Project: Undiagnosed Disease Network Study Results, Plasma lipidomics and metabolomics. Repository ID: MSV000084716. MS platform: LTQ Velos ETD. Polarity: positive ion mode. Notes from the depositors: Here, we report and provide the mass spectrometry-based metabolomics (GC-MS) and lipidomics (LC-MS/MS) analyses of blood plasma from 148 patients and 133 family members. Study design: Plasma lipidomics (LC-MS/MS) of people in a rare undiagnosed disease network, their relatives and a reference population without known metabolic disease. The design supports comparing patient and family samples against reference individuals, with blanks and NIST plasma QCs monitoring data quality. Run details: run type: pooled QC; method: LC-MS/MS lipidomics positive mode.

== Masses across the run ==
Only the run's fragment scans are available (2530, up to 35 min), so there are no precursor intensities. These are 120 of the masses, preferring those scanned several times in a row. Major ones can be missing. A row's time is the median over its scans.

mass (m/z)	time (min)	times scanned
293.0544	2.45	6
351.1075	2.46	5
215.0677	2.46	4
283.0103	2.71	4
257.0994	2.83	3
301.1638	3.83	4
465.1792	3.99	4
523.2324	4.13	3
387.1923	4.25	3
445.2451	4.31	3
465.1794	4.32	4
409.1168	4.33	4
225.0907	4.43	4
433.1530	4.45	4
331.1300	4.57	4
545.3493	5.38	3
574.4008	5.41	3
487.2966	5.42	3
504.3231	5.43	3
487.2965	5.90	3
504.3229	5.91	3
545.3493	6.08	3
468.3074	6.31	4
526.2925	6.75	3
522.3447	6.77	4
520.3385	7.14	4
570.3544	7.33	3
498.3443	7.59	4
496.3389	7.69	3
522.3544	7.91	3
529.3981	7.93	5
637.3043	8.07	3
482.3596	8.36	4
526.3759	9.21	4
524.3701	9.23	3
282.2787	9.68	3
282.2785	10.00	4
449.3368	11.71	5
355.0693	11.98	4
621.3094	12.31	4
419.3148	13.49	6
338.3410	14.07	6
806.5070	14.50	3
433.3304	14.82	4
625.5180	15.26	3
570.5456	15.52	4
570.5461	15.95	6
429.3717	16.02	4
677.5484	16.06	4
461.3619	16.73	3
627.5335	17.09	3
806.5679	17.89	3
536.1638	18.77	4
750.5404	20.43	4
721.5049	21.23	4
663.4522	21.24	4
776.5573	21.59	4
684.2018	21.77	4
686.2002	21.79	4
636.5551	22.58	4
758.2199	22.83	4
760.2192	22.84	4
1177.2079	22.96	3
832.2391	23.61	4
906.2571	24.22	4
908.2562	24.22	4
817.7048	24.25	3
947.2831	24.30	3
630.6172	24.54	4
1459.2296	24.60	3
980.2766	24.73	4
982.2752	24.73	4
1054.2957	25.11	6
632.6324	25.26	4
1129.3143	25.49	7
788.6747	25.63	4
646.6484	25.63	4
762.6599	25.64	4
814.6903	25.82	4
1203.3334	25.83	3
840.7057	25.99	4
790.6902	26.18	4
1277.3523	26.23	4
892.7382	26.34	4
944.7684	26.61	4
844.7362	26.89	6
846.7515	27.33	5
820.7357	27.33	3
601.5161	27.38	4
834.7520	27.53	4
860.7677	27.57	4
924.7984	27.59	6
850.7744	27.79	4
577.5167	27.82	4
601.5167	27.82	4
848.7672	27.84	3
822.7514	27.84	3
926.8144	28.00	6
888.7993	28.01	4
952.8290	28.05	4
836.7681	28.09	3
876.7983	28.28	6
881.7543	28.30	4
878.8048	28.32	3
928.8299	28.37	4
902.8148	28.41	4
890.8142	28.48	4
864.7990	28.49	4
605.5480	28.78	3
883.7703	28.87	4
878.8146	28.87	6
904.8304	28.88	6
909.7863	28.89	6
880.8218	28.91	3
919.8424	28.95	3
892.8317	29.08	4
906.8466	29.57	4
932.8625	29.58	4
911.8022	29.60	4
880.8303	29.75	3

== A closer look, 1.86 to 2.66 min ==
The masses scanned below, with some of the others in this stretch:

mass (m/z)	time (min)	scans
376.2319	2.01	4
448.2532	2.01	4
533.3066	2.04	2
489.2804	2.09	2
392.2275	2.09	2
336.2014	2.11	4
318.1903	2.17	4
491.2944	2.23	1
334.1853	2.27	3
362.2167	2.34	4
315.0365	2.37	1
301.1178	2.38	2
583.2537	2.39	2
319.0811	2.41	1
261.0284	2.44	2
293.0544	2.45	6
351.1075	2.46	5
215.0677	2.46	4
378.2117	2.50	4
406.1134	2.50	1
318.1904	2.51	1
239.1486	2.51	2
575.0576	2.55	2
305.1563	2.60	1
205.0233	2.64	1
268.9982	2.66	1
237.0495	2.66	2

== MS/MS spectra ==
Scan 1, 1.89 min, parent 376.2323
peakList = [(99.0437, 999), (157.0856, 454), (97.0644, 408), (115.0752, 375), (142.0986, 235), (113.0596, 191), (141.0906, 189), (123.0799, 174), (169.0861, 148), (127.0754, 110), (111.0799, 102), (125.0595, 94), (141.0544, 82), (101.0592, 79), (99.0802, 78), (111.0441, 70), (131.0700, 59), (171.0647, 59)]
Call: Ranked ion formulas (unconfirmed): C18H34NO7+, score 0.87. Assuming C18H34NO7+: assigned product ions: 171.0647 C8H11O4+, 169.0861 C9H13O3+, 157.0856 C8H13O3+, 141.0906 C8H13O2+, 141.0544 C7H9O3+, 131.0700 C6H11O3+, 127.0754 C7H11O2+, 125.0595 C7H9O2+, 123.0799 C8H11O+, 115.0752 C6H11O2+, 113.0596 C6H9O2+, 111.0799 C7H11O+, 111.0441 C6H7O2+, 101.0592 C5H9O2+, 99.0802 C6H11O+, 99.0437 C5H7O2+, 97.0644 C6H9O+.

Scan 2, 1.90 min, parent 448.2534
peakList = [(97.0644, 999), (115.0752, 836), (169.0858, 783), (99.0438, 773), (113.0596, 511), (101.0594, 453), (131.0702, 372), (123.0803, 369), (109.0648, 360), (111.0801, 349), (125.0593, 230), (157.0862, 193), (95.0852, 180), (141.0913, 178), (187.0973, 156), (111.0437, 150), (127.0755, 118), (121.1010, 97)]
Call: Best ion formula, uncertain: C21H38NO9+.
Fragment ions:
169.0858 C9H13O3+
157.0862 C8H13O3+
141.0913 C8H13O2+
131.0702 C6H11O3+
127.0755 C7H11O2+
125.0593 C7H9O2+
123.0803 C8H11O+
121.1010 C9H13+
115.0752 C6H11O2+
113.0596 C6H9O2+
111.0801 C7H11O+
111.0437 C6H7O2+
109.0648 C7H9O+
101.0594 C5H9O2+
99.0438 C5H7O2+
97.0644 C6H9O+
95.0852 C7H11+

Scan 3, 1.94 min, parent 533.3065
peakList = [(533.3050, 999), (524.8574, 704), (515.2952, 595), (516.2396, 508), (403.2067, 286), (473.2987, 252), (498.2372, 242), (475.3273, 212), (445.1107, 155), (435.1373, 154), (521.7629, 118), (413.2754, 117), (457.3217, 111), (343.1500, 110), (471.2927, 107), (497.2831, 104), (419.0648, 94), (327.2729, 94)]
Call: Best ion formula, uncertain: C28H46NaO8+. A better scan would help confirm this.

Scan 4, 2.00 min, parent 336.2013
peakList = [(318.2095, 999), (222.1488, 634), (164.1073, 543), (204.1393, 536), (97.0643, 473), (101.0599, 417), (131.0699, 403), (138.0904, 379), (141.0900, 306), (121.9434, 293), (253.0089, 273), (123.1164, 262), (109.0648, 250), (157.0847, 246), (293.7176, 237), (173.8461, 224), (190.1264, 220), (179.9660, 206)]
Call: Best ion formula, uncertain: C15H30NO7+. Another ion of the same compound would help confirm this.
Fragment ions:
222.1488 C13H20NO2+
164.1073 C10H14NO+
141.0900 C8H13O2+
138.0904 C8H12NO+
131.0699 C6H11O3+
123.1164 C9H15+
109.0648 C7H9O+
101.0599 C5H9O2+
97.0643 C6H9O+

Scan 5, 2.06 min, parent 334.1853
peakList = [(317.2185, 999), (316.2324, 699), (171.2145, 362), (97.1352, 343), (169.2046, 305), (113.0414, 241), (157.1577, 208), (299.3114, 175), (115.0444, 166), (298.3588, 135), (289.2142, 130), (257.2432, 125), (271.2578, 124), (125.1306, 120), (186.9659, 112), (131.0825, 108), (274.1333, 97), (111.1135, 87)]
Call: The ion is C15H28NO7+. A better scan would help confirm this. Much of the strong signal is not assigned to this ion.

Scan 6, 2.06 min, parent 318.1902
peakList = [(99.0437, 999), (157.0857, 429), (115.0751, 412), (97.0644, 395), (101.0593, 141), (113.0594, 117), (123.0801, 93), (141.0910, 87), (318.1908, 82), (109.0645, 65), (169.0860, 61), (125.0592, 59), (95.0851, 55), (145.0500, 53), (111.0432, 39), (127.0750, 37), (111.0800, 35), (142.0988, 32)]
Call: Ion C15H28NO6+, likely [M+NH4]+ of C15H24O6; structure open.
Fragment ions:
318.1908 precursor
169.0860 C9H13O3+
157.0857 C8H13O3+
145.0500 C6H9O4+
141.0910 C8H13O2+
125.0592 C7H9O2+
123.0801 C8H11O+
115.0751 C6H11O2+
113.0594 C6H9O2+
109.0645 C7H9O+
101.0593 C5H9O2+
99.0437 C5H7O2+
97.0644 C6H9O+
95.0851 C7H11+
Possible structures for C15H24O6 [M+NH4]+ (probability):
CC=COC1C(C2COC(C)(C)O2)OC2OC(C)(C)OC21 (0.11)
other (0.89)

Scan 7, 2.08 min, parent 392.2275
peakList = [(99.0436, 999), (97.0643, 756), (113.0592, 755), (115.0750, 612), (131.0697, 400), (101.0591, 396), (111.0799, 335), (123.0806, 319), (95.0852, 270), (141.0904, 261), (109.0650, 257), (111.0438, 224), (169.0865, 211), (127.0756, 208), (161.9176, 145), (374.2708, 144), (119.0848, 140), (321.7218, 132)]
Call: Best ion formula, uncertain: C18H34NO8+.
Fragment ions:
169.0865 C9H13O3+
141.0904 C8H13O2+
131.0697 C6H11O3+
127.0756 C7H11O2+
123.0806 C8H11O+
119.0848 C9H11+
115.0750 C6H11O2+
113.0592 C6H9O2+
111.0799 C7H11O+
111.0438 C6H7O2+
109.0650 C7H9O+
101.0591 C5H9O2+
99.0436 C5H7O2+
97.0643 C6H9O+
95.0852 C7H11+

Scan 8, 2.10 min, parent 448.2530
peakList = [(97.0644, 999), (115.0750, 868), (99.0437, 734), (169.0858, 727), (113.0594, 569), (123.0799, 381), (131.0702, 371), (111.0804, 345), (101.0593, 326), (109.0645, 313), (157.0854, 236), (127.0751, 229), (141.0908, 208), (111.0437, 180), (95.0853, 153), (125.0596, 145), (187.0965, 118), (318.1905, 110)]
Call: Best ion formula, uncertain: C21H38NO9+.
Fragment ions:
318.1905 C15H28NO6+
187.0965 C9H15O4+
169.0858 C9H13O3+
157.0854 C8H13O3+
141.0908 C8H13O2+
131.0702 C6H11O3+
127.0751 C7H11O2+
125.0596 C7H9O2+
123.0799 C8H11O+
115.0750 C6H11O2+
113.0594 C6H9O2+
111.0804 C7H11O+
111.0437 C6H7O2+
109.0645 C7H9O+
101.0593 C5H9O2+
99.0437 C5H7O2+
97.0644 C6H9O+
95.0853 C7H11+

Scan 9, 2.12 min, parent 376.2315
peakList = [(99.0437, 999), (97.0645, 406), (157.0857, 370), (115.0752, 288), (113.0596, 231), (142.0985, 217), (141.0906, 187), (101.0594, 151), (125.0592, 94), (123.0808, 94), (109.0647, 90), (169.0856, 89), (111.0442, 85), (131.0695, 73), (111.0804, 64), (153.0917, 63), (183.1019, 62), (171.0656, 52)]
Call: Ranked ion formulas (unconfirmed): C18H34NO7+, score 0.82. Assuming C18H34NO7+: fragments: 183.1019 C10H15O3+, 171.0656 C8H11O4+, 169.0856 C9H13O3+, 157.0857 C8H13O3+, 153.0917 C9H13O2+, 141.0906 C8H13O2+, 131.0695 C6H11O3+, 125.0592 C7H9O2+, 123.0808 C8H11O+, 115.0752 C6H11O2+, 113.0596 C6H9O2+, 111.0804 C7H11O+, 111.0442 C6H7O2+, 109.0647 C7H9O+, 101.0594 C5H9O2+, 99.0437 C5H7O2+, 97.0645 C6H9O+.

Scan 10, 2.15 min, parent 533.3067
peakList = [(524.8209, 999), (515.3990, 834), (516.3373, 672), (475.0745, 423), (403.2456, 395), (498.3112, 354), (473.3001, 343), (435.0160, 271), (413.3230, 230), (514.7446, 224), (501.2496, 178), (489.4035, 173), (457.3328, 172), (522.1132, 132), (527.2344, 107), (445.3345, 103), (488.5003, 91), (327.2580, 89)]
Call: Best ion formula, uncertain: C28H46NaO8+. A better scan would help confirm this. Much of the strong signal is not assigned to this ion.

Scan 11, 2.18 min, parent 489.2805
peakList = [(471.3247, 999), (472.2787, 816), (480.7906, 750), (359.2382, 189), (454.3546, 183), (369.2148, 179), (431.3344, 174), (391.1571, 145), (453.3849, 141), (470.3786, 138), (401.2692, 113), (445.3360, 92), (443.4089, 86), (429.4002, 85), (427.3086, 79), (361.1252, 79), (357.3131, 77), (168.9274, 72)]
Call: Best ion formula, uncertain: C26H42NaO7+.

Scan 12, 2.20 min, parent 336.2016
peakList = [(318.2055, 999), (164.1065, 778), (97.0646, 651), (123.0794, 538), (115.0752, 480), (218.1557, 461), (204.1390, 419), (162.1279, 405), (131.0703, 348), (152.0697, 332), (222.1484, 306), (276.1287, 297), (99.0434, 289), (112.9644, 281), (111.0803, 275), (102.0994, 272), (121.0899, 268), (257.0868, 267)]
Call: Best ion formula, uncertain: C15H30NO7+. Another ion of the same compound would help confirm this.
Fragment ions:
222.1484 C13H20NO2+
204.1390 C13H18NO+
164.1065 C10H14NO+
162.1279 C11H16N+
152.0697 C8H10NO2+
131.0703 C6H11O3+
123.0794 C8H11O+
115.0752 C6H11O2+
111.0803 C7H11O+
99.0434 C5H7O2+
97.0646 C6H9O+

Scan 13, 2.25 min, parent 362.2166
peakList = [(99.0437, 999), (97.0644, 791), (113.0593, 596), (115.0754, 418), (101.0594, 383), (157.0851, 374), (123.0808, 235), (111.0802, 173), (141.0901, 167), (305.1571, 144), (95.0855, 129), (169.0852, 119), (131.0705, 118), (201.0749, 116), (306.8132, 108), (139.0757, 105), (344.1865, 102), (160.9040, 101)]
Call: Ion C17H32NO7+, likely [M+NH4]+ of C17H28O7; structure open.
Fragment ions:
201.0749 C9H13O5+
169.0852 C9H13O3+
157.0851 C8H13O3+
141.0901 C8H13O2+
139.0757 C8H11O2+
131.0705 C6H11O3+
123.0808 C8H11O+
115.0754 C6H11O2+
113.0593 C6H9O2+
111.0802 C7H11O+
101.0594 C5H9O2+
99.0437 C5H7O2+
97.0644 C6H9O+
95.0855 C7H11+

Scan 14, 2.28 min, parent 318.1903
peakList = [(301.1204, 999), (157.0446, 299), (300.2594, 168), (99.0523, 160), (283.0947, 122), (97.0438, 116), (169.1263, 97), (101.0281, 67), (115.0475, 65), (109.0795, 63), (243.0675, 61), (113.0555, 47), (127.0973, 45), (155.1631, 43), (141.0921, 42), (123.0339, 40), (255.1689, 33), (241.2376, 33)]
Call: The ion is C15H28NO6+. A better scan would help confirm this. Much of the strong signal is not assigned to this ion.

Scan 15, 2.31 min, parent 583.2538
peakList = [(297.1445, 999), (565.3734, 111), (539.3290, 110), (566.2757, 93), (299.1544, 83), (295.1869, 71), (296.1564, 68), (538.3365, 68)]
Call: Best ion formula, uncertain: C33H35N4O6+. A better scan would help confirm this.
Fragment ions:
299.1544 C21H19N2+
297.1445 C14H21N2O5+

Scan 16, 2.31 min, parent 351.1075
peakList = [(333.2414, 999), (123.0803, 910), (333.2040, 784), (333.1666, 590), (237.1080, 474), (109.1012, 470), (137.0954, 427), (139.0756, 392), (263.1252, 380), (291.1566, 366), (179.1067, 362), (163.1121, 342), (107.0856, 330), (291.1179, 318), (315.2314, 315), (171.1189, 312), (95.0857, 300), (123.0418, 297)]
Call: By mass alone: 163.1121 C11H15O+, 139.0756 C8H11O2+, 123.0803 C8H11O+, 109.1012 C8H13+, 107.0856 C8H11+, 95.0857 C7H11+.

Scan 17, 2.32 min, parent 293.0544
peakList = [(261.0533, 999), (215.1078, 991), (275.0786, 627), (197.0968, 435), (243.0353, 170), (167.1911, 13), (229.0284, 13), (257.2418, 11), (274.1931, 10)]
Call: Likely inorganic or metal-containing ion. A better scan would help confirm this.

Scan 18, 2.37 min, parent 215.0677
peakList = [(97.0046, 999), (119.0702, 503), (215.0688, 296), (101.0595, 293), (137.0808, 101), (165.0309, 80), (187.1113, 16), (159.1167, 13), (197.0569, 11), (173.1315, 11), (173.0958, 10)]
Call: Best ion formula, uncertain: C6H16O6P+. Class: Organic phosphonic acids and derivatives.
Fragment ions:
215.0688 precursor
165.0309 C5H10O4P+
119.0702 C5H11O3+
101.0595 C5H9O2+
97.0046 CH6O3P+

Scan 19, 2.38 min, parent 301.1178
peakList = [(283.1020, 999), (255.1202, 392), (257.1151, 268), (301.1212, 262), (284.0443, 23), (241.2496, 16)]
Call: The ion is C16H17N2O4+. A better scan would help confirm this. Much of the strong signal is not assigned to this ion.

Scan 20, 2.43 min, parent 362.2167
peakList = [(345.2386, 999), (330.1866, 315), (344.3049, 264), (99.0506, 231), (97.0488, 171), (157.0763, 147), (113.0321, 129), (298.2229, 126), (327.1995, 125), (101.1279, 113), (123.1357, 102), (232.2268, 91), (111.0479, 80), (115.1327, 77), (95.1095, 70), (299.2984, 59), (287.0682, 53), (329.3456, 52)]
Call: The ion is C17H32NO7+. A better scan would help confirm this. Much of the strong signal is not assigned to this ion.

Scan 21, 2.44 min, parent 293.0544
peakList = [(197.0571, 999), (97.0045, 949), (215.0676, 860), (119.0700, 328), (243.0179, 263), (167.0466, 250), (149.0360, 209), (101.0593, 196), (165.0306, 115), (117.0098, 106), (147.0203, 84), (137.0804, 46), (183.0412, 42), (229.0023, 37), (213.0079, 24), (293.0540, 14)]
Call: Likely inorganic or metal-containing ion. A better scan would help confirm this.

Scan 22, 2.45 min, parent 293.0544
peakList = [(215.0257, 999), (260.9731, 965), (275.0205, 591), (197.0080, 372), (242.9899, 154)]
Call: Likely inorganic or metal-containing ion. A better scan would help confirm this.

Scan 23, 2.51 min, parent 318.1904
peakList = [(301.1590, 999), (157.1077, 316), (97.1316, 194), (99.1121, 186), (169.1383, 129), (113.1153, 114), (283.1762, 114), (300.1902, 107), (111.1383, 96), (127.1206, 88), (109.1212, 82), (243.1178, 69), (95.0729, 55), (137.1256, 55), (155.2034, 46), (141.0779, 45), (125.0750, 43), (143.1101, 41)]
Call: Best ion formula, uncertain: C15H28NO6+. A better scan would help confirm this. Much of the strong signal is not assigned to this ion.

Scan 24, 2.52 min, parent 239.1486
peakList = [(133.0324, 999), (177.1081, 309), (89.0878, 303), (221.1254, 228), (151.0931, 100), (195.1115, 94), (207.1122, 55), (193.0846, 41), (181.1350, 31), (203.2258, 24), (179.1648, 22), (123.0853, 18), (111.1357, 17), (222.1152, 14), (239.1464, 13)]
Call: The ion is C10H23O6+. A better scan would help confirm this. Much of the strong signal is not assigned to this ion.

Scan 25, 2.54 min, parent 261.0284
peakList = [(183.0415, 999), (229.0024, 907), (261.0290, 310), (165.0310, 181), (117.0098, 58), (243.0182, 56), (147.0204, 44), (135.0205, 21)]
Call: Likely metal adduct ion.

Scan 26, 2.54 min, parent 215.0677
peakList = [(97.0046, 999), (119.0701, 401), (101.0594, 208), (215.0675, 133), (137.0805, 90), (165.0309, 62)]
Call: Best ion formula, uncertain: C6H16O6P+. Class: Organic phosphonic acids and derivatives.
Fragment ions:
215.0675 precursor
165.0309 C5H10O4P+
119.0701 C5H11O3+
101.0594 C5H9O2+
97.0046 CH6O3P+

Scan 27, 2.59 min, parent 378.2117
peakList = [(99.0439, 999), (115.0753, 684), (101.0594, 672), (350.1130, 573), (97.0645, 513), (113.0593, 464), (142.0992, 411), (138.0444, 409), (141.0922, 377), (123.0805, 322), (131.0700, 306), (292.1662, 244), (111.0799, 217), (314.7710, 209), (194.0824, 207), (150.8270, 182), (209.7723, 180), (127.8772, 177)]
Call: Best ion formula, uncertain: C17H32NO8+. Another ion of the same compound would help confirm this.
Fragment ions:
131.0700 C6H11O3+
123.0805 C8H11O+
115.0753 C6H11O2+
113.0593 C6H9O2+
111.0799 C7H11O+
101.0594 C5H9O2+
99.0439 C5H7O2+
97.0645 C6H9O+

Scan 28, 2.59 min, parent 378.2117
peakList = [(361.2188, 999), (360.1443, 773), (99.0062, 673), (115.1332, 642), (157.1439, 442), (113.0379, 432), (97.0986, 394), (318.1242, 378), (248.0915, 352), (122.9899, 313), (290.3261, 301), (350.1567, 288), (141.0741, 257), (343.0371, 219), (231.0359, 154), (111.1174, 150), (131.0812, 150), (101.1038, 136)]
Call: Best ion formula, uncertain: C17H32NO8+. Another ion of the same compound would help confirm this.

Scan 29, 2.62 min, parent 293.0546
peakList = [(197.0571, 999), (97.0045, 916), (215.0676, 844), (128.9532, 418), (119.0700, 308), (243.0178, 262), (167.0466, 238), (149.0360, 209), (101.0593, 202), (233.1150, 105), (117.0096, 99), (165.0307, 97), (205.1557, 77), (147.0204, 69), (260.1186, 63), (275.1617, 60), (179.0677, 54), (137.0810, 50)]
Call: Likely inorganic or metal-containing ion. A better scan would help confirm this.

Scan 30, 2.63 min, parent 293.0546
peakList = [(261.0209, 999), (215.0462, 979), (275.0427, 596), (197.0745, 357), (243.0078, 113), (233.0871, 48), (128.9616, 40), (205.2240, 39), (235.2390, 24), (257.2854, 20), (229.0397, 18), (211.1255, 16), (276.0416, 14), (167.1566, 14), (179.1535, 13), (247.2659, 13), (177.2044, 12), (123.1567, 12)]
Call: Likely inorganic or metal-containing ion. A better scan would help confirm this.

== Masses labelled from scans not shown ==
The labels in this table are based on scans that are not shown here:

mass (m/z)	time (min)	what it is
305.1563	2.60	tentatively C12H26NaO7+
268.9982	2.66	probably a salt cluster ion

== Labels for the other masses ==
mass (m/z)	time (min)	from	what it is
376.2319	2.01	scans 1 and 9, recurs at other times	no label (perhaps background, or a peak's tail)
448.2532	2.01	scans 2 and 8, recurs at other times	tentatively C21H38NO9+ (perhaps background, or a peak's tail)
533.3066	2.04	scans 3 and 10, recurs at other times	tentatively C28H46NaO8+ (perhaps background, or a peak's tail)
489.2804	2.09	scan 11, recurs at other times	tentatively C26H42NaO7+ (perhaps background, or a peak's tail)
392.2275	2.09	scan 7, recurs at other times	tentatively C18H34NO8+ (perhaps background, or a peak's tail)
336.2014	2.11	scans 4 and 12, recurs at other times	tentatively C15H30NO7+ (perhaps background, or a peak's tail)
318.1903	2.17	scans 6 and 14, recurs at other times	probably C15H24O6 [M+NH4]+ (perhaps background, or a peak's tail)
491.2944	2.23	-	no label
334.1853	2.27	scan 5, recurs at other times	probably C15H28NO7+ (the spectrum may be mixed) (perhaps background, or a peak's tail)
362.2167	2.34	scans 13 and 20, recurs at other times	probably C17H28O7 [M+NH4]+ (perhaps background, or a peak's tail)
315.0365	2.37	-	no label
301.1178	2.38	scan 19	probably C16H17N2O4+ (the spectrum may be mixed)
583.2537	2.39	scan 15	tentatively C33H35N4O6+
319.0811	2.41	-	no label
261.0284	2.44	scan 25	probably a metal adduct ion
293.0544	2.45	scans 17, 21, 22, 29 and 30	probably an inorganic or metal-containing ion
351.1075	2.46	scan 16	no label
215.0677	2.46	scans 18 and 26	tentatively C6H16O6P+
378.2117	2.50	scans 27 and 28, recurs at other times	tentatively C17H32NO8+ (perhaps background, or a peak's tail)
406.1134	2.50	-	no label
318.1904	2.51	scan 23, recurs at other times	tentatively C15H28NO6+ (the spectrum may be mixed) (perhaps background, or a peak's tail)
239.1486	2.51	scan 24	probably C10H23O6+ (the spectrum may be mixed)
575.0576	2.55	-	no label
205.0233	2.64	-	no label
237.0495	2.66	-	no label